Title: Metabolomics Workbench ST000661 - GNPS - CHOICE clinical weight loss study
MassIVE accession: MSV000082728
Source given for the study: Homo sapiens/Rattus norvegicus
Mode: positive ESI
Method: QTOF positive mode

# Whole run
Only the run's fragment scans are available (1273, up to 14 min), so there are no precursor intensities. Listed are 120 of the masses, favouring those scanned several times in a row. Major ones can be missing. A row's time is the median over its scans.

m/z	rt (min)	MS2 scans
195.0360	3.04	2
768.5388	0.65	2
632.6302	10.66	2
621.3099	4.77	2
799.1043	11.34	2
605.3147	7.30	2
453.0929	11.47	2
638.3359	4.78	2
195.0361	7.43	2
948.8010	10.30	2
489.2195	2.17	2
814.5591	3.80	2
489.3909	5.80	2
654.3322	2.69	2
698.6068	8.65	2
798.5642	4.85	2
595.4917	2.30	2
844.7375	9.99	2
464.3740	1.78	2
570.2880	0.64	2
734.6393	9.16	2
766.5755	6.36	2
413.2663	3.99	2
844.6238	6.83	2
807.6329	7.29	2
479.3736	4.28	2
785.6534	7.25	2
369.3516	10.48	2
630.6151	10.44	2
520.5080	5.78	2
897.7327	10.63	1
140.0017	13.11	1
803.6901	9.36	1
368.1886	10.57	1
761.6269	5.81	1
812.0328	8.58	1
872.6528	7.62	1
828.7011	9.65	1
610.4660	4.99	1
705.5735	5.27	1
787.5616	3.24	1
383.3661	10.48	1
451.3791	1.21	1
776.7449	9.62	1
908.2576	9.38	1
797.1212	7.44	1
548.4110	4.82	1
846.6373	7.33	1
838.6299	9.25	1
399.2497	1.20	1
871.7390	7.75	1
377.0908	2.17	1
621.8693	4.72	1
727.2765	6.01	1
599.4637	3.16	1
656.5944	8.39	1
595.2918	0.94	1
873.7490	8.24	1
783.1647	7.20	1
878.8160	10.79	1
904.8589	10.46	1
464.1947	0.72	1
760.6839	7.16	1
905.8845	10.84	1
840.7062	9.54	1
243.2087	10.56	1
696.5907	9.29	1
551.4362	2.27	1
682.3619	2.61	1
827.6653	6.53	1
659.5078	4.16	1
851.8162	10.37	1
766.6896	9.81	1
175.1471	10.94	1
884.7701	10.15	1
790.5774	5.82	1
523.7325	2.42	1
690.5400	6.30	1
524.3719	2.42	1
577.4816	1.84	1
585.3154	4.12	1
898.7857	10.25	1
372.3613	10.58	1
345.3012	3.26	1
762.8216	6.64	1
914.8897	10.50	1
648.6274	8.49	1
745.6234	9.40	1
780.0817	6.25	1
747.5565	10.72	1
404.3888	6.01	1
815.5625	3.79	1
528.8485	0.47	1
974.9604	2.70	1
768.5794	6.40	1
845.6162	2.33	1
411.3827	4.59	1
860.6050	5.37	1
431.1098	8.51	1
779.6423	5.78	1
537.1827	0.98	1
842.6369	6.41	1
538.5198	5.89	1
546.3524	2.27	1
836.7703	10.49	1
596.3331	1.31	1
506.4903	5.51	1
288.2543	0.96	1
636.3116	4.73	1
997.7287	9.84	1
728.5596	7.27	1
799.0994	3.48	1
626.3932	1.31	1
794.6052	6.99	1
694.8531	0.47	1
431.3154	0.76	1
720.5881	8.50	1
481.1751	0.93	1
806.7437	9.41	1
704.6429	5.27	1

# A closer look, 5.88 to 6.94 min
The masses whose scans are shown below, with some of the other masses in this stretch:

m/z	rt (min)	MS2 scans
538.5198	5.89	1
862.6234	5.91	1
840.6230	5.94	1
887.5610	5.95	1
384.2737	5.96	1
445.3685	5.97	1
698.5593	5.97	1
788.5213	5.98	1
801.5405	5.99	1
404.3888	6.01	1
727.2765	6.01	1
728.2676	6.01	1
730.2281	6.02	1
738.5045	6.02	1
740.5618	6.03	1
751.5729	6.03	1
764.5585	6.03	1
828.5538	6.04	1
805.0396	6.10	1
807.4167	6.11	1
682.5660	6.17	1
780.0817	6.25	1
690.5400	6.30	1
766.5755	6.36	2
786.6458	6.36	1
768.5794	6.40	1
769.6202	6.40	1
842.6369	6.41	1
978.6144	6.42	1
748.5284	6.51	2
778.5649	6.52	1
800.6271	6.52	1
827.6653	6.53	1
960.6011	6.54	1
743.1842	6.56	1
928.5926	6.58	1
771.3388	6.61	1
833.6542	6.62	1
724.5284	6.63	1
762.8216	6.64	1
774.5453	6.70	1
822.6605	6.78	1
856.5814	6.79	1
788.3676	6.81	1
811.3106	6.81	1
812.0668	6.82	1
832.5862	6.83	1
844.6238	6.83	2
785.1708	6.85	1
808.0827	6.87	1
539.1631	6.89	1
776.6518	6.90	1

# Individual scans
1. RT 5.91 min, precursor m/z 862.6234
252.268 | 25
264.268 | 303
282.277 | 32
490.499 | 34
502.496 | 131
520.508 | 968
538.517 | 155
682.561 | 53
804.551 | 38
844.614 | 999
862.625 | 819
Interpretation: A weak lead: Hex2Cer 34:1;O2, C46H87NO13, [M+H]+. Estimated probability 0.67.
Assigned peaks:
862.625 C46H88NO13+ (precursor)
844.614 C46H86NO12+ (loss of H2O)
682.561 C40H76NO7+ (loss of C6H12O6)
538.517 C34H68NO3+
520.508 C34H66NO2+
264.268 C18H34N+

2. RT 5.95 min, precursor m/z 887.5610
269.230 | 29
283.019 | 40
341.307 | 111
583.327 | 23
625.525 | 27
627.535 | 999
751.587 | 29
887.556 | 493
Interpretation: C47H84O13P+; most likely C47H83O13P as [M+H]+. No structure assigned. This scan alone may not settle the call. Estimated probability 0.89.
Assigned peaks:
887.556 C47H84O13P+ (precursor)
627.535 C41H71O4+

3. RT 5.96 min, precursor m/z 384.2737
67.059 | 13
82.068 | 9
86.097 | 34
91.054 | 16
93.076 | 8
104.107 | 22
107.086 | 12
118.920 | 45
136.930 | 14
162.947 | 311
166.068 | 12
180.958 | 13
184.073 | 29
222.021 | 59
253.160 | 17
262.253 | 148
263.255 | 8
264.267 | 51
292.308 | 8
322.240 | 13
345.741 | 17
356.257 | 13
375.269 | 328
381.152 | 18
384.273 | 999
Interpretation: Low-mass fragments fit 104.107 C5H14NO+, 86.097 C5H12N+.

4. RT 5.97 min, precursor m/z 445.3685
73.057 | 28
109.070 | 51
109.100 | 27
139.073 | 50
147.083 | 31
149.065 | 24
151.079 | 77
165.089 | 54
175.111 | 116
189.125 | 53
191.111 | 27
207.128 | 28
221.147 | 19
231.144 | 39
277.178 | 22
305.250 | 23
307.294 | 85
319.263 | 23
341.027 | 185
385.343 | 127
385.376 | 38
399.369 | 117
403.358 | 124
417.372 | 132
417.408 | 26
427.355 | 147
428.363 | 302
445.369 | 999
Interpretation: Tentative composition C29H49O3+.

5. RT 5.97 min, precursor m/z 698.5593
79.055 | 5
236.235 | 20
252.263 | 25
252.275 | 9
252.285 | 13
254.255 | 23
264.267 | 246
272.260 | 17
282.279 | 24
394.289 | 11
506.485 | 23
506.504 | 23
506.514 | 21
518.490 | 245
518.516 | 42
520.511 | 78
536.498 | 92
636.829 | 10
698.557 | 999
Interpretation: [M+H]+ of HexCer 18:1;O2/16:1, C40H75NO8 (rule-based lipid annotation).
Assigned peaks:
698.557 C40H76NO8+ (precursor)
536.498 C38H64O+•
520.511 C34H66NO2+ (loss of C6H10O6)
282.279 C18H36NO+
272.260 C16H34NO2+

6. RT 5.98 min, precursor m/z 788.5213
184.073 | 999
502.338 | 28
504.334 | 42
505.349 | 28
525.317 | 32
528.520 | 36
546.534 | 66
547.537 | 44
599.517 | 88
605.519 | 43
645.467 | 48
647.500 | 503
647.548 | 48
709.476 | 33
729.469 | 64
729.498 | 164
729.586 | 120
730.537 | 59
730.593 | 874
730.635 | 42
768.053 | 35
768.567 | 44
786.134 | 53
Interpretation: Tentative composition C45H75NO8P+.

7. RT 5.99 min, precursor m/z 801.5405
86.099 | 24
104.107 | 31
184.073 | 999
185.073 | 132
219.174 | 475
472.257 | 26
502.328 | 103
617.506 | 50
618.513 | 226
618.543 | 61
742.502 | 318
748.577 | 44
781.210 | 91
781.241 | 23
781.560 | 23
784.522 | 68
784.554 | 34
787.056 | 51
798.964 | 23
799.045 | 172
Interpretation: Likely the lipid PC 34:5;O2 (C42H74NO10P, [M+NH4]+). Estimated probability 0.73.
Assigned peaks:
742.502 C40H73NO9P+ (loss of C2H5NO)
502.328 C26H49NO6P+
219.174 C15H23O+
184.073 C5H15NO4P+

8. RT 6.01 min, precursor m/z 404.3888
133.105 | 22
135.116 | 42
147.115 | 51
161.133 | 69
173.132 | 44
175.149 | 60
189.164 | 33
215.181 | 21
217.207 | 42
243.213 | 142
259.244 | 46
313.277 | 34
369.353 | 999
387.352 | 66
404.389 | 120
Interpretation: Composition C27H50NO+; not identified further. This scan alone may not settle the call. Estimated probability 0.96.
Assigned peaks:
404.389 C27H50NO+ (precursor)
369.353 C27H45+ (loss of H2O + NH3)
259.244 C19H31+ (loss of C8H19NO)
175.149 C13H19+
173.132 C13H17+
161.133 C12H17+

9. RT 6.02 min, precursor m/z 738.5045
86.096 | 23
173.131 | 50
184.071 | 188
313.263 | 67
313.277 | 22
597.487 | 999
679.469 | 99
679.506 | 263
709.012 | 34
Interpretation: Composition C41H73NO8P+; not identified further.

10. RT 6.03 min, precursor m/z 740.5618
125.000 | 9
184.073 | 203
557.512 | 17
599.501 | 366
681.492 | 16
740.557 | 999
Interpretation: Tentative composition C42H79NO7P+. This scan alone may not settle the call. Estimated probability 0.73.
Assigned peaks:
740.557 C42H79NO7P+ (precursor)
599.501 C39H67O4+
184.073 C5H15NO4P+

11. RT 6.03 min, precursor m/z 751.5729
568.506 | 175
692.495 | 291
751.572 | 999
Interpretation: Composition C41H81N2NaO6P+; not identified further.

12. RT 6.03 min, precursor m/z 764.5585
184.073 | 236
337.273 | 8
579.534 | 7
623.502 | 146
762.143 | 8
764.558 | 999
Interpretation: [M+H]+ of PC O-36:6, C44H78NO7P (rule-based lipid annotation).
Assigned peaks:
764.558 C44H79NO7P+ (precursor)
184.073 C5H15NO4P+

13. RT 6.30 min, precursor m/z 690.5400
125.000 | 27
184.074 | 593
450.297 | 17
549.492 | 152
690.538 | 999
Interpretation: Level 3: PC O-30:1 | C38H76NO7P | [M+H]+. Only the total of carbons and double bonds is known.
Assigned peaks:
690.538 C38H77NO7P+ (precursor)
184.074 C5H15NO4P+
125.000 C2H6O4P+

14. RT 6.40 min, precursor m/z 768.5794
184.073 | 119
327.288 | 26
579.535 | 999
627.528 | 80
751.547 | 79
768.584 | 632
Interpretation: Level 3: PG 34:0 | C40H79O10P | [M+NH4]+.
Assigned peaks:
768.584 C40H83NO10P+ (precursor)
751.547 C40H80O10P+ (loss of NH3)
579.535 C37H71O4+

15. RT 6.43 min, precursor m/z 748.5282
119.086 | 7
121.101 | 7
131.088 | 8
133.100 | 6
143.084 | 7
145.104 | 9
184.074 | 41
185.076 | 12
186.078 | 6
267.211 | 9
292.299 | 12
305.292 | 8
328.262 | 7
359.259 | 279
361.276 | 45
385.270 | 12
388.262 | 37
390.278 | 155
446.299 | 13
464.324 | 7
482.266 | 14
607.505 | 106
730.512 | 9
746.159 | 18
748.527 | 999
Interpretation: Composition C43H75NO7P+; not identified further. Estimated probability 1.00.
Assigned peaks:
748.527 C43H75NO7P+ (precursor)
482.266 C25H41NO6P+
385.270 C18H42O6P+
361.276 C23H37O3+
359.259 C23H35O3+
292.299 C20H38N+
184.074 C5H15NO4P+

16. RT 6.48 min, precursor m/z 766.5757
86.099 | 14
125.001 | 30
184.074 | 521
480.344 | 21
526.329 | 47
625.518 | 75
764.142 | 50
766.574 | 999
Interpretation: Lipid: PC O-36:5 (C44H80NO7P, [M+H]+). Only the total of carbons and double bonds is known.
Assigned peaks:
766.574 C44H81NO7P+ (precursor)
526.329 C28H49NO6P+
184.074 C5H15NO4P+
125.001 C2H6O4P+

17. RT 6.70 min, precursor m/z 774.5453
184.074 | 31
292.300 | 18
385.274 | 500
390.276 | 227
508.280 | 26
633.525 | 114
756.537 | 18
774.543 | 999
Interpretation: Composition C45H77NO7P+; not identified further. Estimated probability 1.00. Likely class: Glycerophospholipids.
Assigned peaks:
774.543 C45H77NO7P+ (precursor)
633.525 C43H69O3+ (loss of C2H8NO4P)
508.280 C27H43NO6P+
390.276 C20H41NO4P+
184.074 C5H15NO4P+

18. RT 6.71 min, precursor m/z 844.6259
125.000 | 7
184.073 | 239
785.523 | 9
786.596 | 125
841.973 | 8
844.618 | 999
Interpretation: ether phosphatidylcholine; PC O-42:8; C50H86NO7P; [M+H]+.
Assigned peaks:
844.618 C50H87NO7P+ (precursor)
786.596 C48H83O6P+•
184.073 C5H15NO4P+

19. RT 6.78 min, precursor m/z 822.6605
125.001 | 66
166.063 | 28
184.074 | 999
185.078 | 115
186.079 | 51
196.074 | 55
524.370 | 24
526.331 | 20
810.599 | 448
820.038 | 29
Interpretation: A weak lead: SM 43:5;O2, C48H89N2O6P, [M+H]+. The selected precursor is its M+1 isotope peak. Estimated probability 0.58.

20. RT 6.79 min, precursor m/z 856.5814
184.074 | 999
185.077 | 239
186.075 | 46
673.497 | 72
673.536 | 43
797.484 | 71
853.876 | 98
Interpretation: Composition C48H84NNaO8P+; not identified further. This ion alone may not settle the call. Estimated probability 0.91.
Assigned peaks:
186.075 C6H13NNaO4+

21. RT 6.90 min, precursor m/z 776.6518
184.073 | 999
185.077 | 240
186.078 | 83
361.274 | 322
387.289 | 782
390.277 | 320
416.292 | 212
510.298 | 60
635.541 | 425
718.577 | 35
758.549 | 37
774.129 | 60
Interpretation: Lipid: PC O-36:0 (C44H90NO7P, [M+H]+). Only the total of carbons and double bonds is known.
Assigned peaks:
635.541 C36H76O6P+ (loss of C8H15NO)
416.292 C22H43NO4P+
390.277 C20H41NO4P+
387.289 C25H39O3+
361.274 C23H37O3+
184.073 C5H15NO4P+

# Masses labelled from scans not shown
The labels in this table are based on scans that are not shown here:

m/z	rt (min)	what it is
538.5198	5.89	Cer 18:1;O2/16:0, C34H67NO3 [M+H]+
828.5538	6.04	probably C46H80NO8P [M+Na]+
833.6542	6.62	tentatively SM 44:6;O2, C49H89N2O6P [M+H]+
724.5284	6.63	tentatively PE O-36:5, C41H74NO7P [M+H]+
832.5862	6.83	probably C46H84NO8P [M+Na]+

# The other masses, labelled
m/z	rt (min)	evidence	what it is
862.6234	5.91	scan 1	tentatively Hex2Cer 34:1;O2, C46H87NO13 [M+H]+
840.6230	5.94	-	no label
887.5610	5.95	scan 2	probably C47H83O13P [M+H]+
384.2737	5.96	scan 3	no label
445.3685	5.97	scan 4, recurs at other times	tentatively C29H49O3+ (perhaps background, or a peak's tail)
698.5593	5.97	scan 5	HexCer 18:1;O2/16:1, C40H75NO8 [M+H]+
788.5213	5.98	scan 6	tentatively C45H75NO8P+
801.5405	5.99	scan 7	likely PC 34:5;O2, C42H74NO10P [M+NH4]+
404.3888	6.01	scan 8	probably C27H50NO+
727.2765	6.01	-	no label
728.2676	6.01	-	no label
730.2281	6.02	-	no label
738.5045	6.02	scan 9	probably C41H73NO8P+
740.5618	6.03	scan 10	tentatively C42H79NO7P+
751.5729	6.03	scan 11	probably C41H81N2NaO6P+
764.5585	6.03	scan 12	PC O-36:6, C44H78NO7P [M+H]+
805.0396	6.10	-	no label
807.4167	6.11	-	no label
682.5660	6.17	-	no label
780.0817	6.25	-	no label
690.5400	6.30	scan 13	PC O-30:1, C38H76NO7P [M+H]+
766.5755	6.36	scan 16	PC O-36:5, C44H80NO7P [M+H]+
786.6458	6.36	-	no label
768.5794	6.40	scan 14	PG 34:0 or its isomer BMP, C40H79O10P [M+NH4]+
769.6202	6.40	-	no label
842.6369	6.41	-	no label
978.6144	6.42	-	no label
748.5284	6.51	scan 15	C43H75NO7P+
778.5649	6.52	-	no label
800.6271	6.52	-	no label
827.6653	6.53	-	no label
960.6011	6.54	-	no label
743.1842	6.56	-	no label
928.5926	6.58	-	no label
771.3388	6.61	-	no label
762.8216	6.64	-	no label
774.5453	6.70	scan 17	C45H77NO7P+
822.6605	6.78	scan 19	perhaps an isotope peak of C48H90N2O6P+
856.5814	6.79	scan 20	probably C48H84NNaO8P+
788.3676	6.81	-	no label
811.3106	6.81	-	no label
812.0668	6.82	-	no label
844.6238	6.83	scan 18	PC O-42:8, C50H86NO7P [M+H]+
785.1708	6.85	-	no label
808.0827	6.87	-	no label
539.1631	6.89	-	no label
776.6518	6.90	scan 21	PC O-36:0, C44H90NO7P [M+H]+